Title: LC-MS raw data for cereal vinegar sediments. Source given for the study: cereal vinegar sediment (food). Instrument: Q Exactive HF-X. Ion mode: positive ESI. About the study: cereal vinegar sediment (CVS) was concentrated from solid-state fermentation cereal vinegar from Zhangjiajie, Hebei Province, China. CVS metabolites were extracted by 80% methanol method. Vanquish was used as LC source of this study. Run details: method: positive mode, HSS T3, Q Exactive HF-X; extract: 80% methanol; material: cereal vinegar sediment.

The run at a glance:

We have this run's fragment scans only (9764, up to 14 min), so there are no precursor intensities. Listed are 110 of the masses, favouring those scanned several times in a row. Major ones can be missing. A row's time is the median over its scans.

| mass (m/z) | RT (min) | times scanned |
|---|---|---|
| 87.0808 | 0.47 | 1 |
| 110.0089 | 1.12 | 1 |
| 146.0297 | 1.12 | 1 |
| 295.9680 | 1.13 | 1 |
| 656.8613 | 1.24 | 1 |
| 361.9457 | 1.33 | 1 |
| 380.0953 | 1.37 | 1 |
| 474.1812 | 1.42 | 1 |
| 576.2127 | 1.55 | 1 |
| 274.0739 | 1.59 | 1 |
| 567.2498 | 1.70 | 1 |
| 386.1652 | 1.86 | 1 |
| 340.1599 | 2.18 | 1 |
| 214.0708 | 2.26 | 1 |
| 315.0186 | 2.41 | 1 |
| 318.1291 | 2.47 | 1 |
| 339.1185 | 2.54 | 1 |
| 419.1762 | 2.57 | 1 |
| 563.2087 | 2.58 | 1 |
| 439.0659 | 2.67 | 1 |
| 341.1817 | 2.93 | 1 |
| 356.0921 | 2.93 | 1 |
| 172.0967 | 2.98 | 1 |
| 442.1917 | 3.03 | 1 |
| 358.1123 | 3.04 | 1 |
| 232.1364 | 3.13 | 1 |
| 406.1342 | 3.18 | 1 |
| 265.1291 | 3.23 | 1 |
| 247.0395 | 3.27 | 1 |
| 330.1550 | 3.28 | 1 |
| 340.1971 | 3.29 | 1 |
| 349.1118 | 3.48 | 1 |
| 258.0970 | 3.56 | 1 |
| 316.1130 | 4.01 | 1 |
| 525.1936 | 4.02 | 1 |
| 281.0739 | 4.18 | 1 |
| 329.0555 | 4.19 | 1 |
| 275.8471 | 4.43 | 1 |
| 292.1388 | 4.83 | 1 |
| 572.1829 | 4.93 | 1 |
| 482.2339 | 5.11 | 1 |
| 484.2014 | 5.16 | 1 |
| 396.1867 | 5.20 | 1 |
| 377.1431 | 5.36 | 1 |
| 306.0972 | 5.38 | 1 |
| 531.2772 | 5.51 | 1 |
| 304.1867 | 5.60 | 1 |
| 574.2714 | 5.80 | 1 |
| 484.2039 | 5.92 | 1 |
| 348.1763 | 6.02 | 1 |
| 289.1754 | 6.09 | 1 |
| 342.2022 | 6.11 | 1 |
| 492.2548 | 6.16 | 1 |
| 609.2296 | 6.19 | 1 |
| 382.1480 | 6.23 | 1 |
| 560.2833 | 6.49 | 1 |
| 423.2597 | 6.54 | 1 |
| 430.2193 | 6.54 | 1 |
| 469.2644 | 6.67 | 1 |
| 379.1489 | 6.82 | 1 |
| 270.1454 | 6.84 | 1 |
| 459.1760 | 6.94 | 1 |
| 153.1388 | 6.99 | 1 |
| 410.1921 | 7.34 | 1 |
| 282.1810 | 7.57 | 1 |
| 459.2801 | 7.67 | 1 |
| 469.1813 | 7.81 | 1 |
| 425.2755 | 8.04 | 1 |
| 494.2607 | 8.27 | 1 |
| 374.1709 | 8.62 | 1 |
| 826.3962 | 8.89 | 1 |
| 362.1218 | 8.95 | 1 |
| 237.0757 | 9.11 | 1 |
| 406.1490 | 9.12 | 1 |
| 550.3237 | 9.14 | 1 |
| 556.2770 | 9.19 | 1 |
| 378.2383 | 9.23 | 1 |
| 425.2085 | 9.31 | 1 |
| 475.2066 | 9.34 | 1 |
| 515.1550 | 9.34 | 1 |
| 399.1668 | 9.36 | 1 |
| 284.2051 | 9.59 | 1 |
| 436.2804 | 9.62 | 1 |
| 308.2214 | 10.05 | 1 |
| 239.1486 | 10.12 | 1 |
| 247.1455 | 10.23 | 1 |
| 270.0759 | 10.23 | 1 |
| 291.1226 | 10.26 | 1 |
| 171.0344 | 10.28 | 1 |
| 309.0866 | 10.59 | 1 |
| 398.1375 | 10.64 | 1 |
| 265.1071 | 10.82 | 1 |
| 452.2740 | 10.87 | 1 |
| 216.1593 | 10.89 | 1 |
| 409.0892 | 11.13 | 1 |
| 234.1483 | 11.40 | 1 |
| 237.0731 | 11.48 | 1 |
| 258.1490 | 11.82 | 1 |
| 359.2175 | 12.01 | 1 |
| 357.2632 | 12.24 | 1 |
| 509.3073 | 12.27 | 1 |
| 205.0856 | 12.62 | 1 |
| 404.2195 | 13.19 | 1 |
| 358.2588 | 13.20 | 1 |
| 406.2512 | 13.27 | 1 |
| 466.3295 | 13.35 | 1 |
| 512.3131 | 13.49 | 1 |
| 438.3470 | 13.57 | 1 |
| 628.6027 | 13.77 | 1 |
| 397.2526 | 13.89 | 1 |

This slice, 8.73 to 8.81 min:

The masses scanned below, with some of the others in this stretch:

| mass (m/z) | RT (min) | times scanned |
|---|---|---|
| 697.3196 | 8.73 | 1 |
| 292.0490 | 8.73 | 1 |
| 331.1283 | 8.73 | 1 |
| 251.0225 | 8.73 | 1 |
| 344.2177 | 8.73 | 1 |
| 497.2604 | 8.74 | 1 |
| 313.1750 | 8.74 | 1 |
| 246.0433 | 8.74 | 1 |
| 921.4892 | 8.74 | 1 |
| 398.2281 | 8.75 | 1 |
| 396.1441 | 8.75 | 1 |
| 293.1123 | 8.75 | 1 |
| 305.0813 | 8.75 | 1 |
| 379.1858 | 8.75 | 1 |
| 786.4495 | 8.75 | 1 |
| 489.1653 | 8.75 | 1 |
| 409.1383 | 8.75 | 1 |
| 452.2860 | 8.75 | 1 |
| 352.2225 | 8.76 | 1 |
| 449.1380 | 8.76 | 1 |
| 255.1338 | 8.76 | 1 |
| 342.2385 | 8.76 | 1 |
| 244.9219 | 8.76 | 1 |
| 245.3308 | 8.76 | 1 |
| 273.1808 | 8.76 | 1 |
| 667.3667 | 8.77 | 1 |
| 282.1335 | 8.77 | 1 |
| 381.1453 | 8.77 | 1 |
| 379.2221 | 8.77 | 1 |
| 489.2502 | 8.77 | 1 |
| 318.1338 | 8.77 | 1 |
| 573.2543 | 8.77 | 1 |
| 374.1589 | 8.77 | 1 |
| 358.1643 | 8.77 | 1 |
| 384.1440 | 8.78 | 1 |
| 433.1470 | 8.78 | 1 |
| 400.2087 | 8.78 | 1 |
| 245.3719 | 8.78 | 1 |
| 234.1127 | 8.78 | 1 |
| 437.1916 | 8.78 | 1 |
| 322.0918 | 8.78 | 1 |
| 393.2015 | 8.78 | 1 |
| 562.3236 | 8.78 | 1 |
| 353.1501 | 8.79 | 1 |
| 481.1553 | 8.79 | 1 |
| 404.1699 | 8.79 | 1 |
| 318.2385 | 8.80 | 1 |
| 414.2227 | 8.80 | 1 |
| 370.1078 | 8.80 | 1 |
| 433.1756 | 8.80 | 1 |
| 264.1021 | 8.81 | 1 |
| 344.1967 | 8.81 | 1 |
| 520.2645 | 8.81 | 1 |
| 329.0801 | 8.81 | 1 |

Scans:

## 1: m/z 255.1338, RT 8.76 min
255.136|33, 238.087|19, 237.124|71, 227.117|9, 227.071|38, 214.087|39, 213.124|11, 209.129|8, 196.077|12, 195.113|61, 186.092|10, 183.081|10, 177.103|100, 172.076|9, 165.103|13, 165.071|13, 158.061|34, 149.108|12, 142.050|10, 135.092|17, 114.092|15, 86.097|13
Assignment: Ion C12H19N2O4+, likely [M+H]+ of C12H18N2O4; structure open.
Annotated peaks:
  86.097 C5H12N+
  114.092 C6H12NO+
  135.092 C8H11N2+
  142.050 C6H8NO3+
  149.108 C9H13N2+
  158.061 C10H8NO+
  165.103 C9H13N2O+ loss of C3H6O3
  172.076 C11H10NO+
  177.103 C10H13N2O+ loss of C2H6O3
  195.113 C10H15N2O2+ loss of C2H4O2
  209.129 C11H17N2O2+ loss of CH2O2
  213.124 C10H17N2O3+ loss of C2H2O
  237.124 C12H17N2O3+ loss of H2O
  255.136 precursor

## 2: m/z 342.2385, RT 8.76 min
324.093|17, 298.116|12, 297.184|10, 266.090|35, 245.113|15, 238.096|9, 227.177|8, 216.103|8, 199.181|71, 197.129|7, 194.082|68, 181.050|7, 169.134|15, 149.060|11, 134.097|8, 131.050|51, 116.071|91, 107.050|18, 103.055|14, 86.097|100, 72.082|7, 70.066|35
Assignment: Ion C17H32N3O4+, likely [M+H]+ of C17H31N3O4; structure open. Likely class: Carboxylic acids and derivatives.
Possible structures for C17H31N3O4 [M+H]+ (probability):
  Ile-Ile-Pro, CCC(C)C(N)C(=O)NC(C(=O)N1CCCC1C(=O)O)C(C)CC 0.20
  Ile-Leu-Pro, CCC(C)C(N)C(=O)NC(CC(C)C)C(=O)N1CCCC1C(=O)O 0.15
  Leu-Leu-Pro, CC(C)CC(N)C(=O)NC(CC(C)C)C(=O)N1CCCC1C(=O)O 0.13
  Leu-Ile-Pro, CCC(C)C(NC(=O)C(N)CC(C)C)C(=O)N1CCCC1C(=O)O 0.10
  none of these 0.42
Annotated peaks:
  70.066 C4H8N+
  72.082 C4H10N+
  86.097 C5H12N+
  103.055 C8H7+
  107.050 C7H7O+
  116.071 C5H10NO2+
  131.050 C9H7O+
  134.097 C9H12N+
  149.060 C9H9O2+
  169.134 C9H17N2O+
  181.050 C9H9O4+
  197.129 C10H17N2O2+
  199.181 C11H23N2O+
  227.177 C12H23N2O2+

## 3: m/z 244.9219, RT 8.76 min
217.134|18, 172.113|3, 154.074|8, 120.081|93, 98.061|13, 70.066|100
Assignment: Unassigned.

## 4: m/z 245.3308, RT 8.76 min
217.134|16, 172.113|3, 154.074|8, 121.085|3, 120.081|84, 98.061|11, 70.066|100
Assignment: No annotation.

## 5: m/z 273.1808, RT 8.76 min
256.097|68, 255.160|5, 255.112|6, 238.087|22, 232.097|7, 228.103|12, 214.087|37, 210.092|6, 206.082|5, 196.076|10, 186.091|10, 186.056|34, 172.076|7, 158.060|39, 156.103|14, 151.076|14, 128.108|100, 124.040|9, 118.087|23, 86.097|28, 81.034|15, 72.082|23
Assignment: Ion C13H25N2O4+, likely [M+H]+ of C13H24N2O4; structure open.

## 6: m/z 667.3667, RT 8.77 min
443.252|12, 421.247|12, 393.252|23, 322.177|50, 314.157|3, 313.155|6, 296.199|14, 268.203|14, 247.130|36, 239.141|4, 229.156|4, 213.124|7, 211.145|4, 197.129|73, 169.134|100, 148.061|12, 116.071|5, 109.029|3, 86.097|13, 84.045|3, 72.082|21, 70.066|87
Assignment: Fragments with one fitting formula: 169.134 C9H17N2O+, 148.061 C5H10NO4+, 116.071 C5H10NO2+, 86.097 C5H12N+, 70.066 C4H8N+.

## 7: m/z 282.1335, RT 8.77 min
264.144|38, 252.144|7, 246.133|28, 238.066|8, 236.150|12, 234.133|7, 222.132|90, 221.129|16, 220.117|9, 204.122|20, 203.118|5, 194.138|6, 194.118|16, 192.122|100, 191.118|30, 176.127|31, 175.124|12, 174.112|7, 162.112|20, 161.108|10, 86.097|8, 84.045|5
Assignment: Tentative composition C14H20NO5+. A better scan would help confirm this.

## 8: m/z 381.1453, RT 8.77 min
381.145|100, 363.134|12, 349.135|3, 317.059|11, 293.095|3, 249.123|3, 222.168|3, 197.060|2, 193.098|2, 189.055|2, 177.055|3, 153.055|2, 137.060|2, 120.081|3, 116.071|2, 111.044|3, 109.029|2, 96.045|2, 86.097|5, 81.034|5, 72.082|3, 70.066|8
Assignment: Fragments with one fitting formula: 137.060 C8H9O2+, 120.081 C8H10N+, 116.071 C5H10NO2+, 111.044 C6H7O2+, 109.029 C6H5O2+, 96.045 C5H6NO+, 86.097 C5H12N+, 81.034 C5H5O+, 72.082 C4H10N+, 70.066 C4H8N+.

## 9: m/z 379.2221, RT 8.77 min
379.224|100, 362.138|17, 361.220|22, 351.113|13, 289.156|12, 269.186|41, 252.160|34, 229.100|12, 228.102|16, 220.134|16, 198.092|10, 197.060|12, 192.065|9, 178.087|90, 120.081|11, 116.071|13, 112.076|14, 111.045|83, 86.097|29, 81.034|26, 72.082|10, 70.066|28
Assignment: Composition C20H31N2O5+; not identified further.
Annotated peaks:
  70.066 C4H8N+
  72.082 C4H10N+
  81.034 C5H5O+
  86.097 C5H12N+
  111.045 C6H7O2+
  112.076 C6H10NO+
  116.071 C5H10NO2+
  120.081 C8H10N+
  178.087 C10H12NO2+
  197.060 C13H9O2+
  198.092 C13H12NO+
  220.134 C13H18NO2+
  252.160 C14H22NO3+
  289.156 C16H21N2O3+ loss of C4H10O2
  379.224 precursor

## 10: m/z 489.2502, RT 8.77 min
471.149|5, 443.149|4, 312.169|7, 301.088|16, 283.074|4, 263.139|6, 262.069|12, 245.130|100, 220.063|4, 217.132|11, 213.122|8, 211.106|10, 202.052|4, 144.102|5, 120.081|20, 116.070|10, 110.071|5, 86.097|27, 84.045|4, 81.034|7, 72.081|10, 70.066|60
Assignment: Possibly a dimer of the ion at 245.130. Fragments with one fitting formula: 120.081 C8H10N+, 86.097 C5H12N+, 81.034 C5H5O+, 72.081 C4H10N+, 70.066 C4H8N+.

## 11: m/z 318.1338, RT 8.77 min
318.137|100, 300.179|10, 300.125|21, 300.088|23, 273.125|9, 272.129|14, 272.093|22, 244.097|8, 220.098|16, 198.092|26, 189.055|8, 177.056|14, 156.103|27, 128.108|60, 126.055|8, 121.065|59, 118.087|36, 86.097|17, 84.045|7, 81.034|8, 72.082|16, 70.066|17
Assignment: Composition C17H20NO5+; not identified further.
Annotated peaks:
  70.066 C4H8N+
  72.082 C4H10N+
  81.034 C5H5O+
  84.045 C4H6NO+
  86.097 C5H12N+
  118.087 C5H12NO2+
  121.065 C8H9O+
  126.055 C6H8NO2+
  128.108 C7H14NO+
  156.103 C8H14NO2+
  177.056 C10H9O3+
  189.055 C11H9O3+
  198.092 C13H12NO+
  220.098 C12H14NO3+ loss of C5H6O2
  244.097 C14H14NO3+ loss of C3H6O2
  272.093 C15H14NO4+ loss of C2H6O
  272.129 C16H18NO3+ loss of CH2O2
  300.125 C17H18NO4+ loss of H2O
  318.137 precursor

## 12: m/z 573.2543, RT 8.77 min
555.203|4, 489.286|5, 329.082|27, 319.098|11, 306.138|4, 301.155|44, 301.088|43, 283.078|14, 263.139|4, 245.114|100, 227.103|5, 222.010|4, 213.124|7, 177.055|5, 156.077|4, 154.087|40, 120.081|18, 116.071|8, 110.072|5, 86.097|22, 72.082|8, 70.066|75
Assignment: Fragments with one fitting formula: 154.087 C8H12NO2+, 120.081 C8H10N+, 116.071 C5H10NO2+, 110.072 C5H8N3+, 86.097 C5H12N+, 72.082 C4H10N+, 70.066 C4H8N+.

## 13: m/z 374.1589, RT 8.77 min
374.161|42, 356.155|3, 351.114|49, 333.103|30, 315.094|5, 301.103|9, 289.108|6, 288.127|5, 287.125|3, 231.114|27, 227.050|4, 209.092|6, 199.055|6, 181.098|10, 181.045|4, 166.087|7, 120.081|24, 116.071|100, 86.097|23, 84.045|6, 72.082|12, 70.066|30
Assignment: Fragments with one fitting formula: 120.081 C8H10N+, 116.071 C5H10NO2+, 86.097 C5H12N+, 84.045 C4H6NO+, 72.082 C4H10N+, 70.066 C4H8N+.

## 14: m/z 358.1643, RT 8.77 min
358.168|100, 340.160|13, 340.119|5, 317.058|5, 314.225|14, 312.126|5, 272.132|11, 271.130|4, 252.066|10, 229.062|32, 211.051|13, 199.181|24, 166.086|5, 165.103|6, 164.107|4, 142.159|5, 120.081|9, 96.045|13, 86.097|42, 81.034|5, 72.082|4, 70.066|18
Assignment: Fragments with one fitting formula: 165.103 C9H13N2O+, 142.159 C9H20N+, 120.081 C8H10N+, 96.045 C5H6NO+, 86.097 C5H12N+, 81.034 C5H5O+, 72.082 C4H10N+, 70.066 C4H8N+.

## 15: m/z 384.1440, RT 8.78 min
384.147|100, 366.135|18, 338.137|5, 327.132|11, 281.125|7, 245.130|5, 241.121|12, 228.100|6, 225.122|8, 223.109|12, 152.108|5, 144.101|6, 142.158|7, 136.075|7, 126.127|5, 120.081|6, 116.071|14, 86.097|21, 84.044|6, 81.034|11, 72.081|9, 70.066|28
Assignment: Neutral losses: H2O to 366.135. Fragments with one fitting formula: 152.108 C9H14NO+, 116.071 C5H10NO2+, 86.097 C5H12N+, 84.044 C4H6NO+, 81.034 C5H5O+, 72.081 C4H10N+, 70.066 C4H8N+.

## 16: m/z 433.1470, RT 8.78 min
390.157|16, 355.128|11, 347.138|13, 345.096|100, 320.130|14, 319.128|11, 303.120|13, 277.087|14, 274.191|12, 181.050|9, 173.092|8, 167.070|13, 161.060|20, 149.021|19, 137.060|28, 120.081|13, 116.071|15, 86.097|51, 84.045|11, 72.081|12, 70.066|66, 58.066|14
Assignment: Fragments with one fitting formula: 173.092 C7H13N2O3+, 137.060 C8H9O2+, 120.081 C8H10N+, 116.071 C5H10NO2+, 86.097 C5H12N+, 84.045 C4H6NO+, 72.081 C4H10N+, 70.066 C4H8N+, 58.066 C3H8N+.

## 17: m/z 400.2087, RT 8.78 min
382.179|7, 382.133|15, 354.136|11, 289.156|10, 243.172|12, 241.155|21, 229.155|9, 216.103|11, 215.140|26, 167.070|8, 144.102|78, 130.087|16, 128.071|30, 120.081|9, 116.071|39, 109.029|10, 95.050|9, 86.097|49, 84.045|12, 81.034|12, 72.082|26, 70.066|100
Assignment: Fragments with one fitting formula: 144.102 C7H14NO2+, 130.087 C6H12NO2+, 128.071 C6H10NO2+, 120.081 C8H10N+, 116.071 C5H10NO2+, 109.029 C6H5O2+, 95.050 C6H7O+, 86.097 C5H12N+, 84.045 C4H6NO+, 81.034 C5H5O+, 72.082 C4H10N+, 70.066 C4H8N+.

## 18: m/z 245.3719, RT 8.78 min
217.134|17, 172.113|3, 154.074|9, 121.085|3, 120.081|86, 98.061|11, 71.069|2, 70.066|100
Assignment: No annotation.

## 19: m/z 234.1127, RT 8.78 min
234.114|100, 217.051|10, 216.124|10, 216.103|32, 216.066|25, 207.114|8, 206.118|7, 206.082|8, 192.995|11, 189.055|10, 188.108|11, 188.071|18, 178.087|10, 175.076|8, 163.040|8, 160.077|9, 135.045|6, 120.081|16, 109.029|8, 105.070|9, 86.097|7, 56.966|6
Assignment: Tentative composition C13H16NO3+.
Annotated peaks:
  86.097 C5H12N+
  105.070 C8H9+
  109.029 C6H5O2+
  120.081 C8H10N+
  135.045 C8H7O2+ loss of C5H9NO
  160.077 C10H10NO+ loss of C3H6O2
  163.040 C9H7O3+ loss of C4H9N
  175.076 C11H11O2+ loss of C2H5NO
  178.087 C10H12NO2+ loss of C3H4O
  188.071 C11H10NO2+ loss of C2H6O
  188.108 C12H14NO+ loss of CH2O2
  189.055 C11H9O3+ loss of C2H7N
  206.082 C11H12NO3+ loss of C2H4
  206.118 C12H16NO2+ loss of CO
  216.103 C13H14NO2+ loss of H2O
  234.114 precursor

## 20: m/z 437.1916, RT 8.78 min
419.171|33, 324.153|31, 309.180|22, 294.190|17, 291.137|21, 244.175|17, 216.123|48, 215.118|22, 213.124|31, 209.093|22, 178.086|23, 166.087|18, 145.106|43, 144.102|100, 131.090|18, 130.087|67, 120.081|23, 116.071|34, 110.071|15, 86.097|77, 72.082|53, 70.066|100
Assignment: Fragments with one fitting formula: 144.102 C7H14NO2+, 130.087 C6H12NO2+, 120.081 C8H10N+, 116.071 C5H10NO2+, 110.071 C5H8N3+, 86.097 C5H12N+, 72.082 C4H10N+, 70.066 C4H8N+.

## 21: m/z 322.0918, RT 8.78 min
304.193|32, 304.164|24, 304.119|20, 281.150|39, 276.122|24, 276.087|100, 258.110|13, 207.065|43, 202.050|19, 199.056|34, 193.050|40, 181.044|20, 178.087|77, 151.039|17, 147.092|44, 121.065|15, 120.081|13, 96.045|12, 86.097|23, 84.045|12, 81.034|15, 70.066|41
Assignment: Neutral losses: CH2O2 to 276.087, C5H7NO3 to 193.050. Fragments with one fitting formula: 147.092 C9H11N2+, 121.065 C8H9O+, 120.081 C8H10N+, 96.045 C5H6NO+, 86.097 C5H12N+, 84.045 C4H6NO+, 81.034 C5H5O+, 70.066 C4H8N+.

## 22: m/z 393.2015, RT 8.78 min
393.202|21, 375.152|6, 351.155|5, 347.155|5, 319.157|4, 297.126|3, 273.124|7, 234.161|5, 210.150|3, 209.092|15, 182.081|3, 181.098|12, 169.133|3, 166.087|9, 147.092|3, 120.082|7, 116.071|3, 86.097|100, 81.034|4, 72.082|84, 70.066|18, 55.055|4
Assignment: Tentative composition C20H29N2O6+.
Annotated peaks:
  70.066 C4H8N+
  72.082 C4H10N+
  86.097 C5H12N+
  120.082 C8H10N+
  166.087 C9H12NO2+
  181.098 C9H13N2O2+
  209.092 C10H13N2O3+
  273.124 C15H17N2O3+
  393.202 precursor

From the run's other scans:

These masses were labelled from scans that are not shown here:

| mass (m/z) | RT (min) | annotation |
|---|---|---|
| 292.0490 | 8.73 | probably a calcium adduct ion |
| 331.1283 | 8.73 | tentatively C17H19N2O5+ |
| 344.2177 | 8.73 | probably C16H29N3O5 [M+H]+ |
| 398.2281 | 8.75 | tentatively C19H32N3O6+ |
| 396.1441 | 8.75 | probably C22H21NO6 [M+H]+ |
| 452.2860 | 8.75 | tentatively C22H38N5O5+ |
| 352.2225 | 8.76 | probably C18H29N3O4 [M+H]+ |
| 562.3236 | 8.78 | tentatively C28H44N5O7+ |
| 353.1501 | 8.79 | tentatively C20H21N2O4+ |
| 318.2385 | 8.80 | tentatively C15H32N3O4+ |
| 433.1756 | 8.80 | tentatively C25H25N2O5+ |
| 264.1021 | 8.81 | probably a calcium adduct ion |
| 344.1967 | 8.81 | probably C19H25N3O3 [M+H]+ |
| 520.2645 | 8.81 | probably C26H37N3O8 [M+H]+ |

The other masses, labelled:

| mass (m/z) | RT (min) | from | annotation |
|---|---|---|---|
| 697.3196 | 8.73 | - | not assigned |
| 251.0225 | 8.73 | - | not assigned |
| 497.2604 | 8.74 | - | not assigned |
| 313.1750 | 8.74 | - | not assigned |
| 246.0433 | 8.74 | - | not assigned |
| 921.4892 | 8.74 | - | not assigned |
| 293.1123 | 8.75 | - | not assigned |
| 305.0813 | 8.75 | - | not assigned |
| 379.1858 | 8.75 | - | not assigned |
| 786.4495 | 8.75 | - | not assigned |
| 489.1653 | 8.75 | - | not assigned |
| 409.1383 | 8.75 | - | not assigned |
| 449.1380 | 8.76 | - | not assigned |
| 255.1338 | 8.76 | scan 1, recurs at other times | probably C12H18N2O4 [M+H]+ (perhaps background, or a peak's tail) |
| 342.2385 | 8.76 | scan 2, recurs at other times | probably C17H31N3O4 [M+H]+ (perhaps background, or a peak's tail) |
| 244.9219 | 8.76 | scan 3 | not assigned |
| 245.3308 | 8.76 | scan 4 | not assigned |
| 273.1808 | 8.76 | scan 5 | probably C13H24N2O4 [M+H]+ |
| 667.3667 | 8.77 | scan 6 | not assigned |
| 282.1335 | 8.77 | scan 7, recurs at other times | tentatively C14H20NO5+ (perhaps background, or a peak's tail) |
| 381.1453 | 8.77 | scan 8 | not assigned |
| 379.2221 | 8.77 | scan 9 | C20H31N2O5+ |
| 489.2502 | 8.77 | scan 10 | not assigned |
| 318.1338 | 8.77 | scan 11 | C17H20NO5+ |
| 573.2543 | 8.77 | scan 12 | not assigned |
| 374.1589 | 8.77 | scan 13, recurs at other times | not assigned (perhaps background, or a peak's tail) |
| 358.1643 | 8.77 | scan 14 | not assigned |
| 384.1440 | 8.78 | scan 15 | not assigned |
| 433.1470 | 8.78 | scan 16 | not assigned |
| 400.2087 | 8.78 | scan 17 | not assigned |
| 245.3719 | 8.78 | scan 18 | not assigned |
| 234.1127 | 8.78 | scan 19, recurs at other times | tentatively C13H16NO3+ (perhaps background, or a peak's tail) |
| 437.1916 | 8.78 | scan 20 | not assigned |
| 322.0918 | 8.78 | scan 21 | not assigned |
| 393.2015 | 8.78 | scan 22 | tentatively C20H29N2O6+ |
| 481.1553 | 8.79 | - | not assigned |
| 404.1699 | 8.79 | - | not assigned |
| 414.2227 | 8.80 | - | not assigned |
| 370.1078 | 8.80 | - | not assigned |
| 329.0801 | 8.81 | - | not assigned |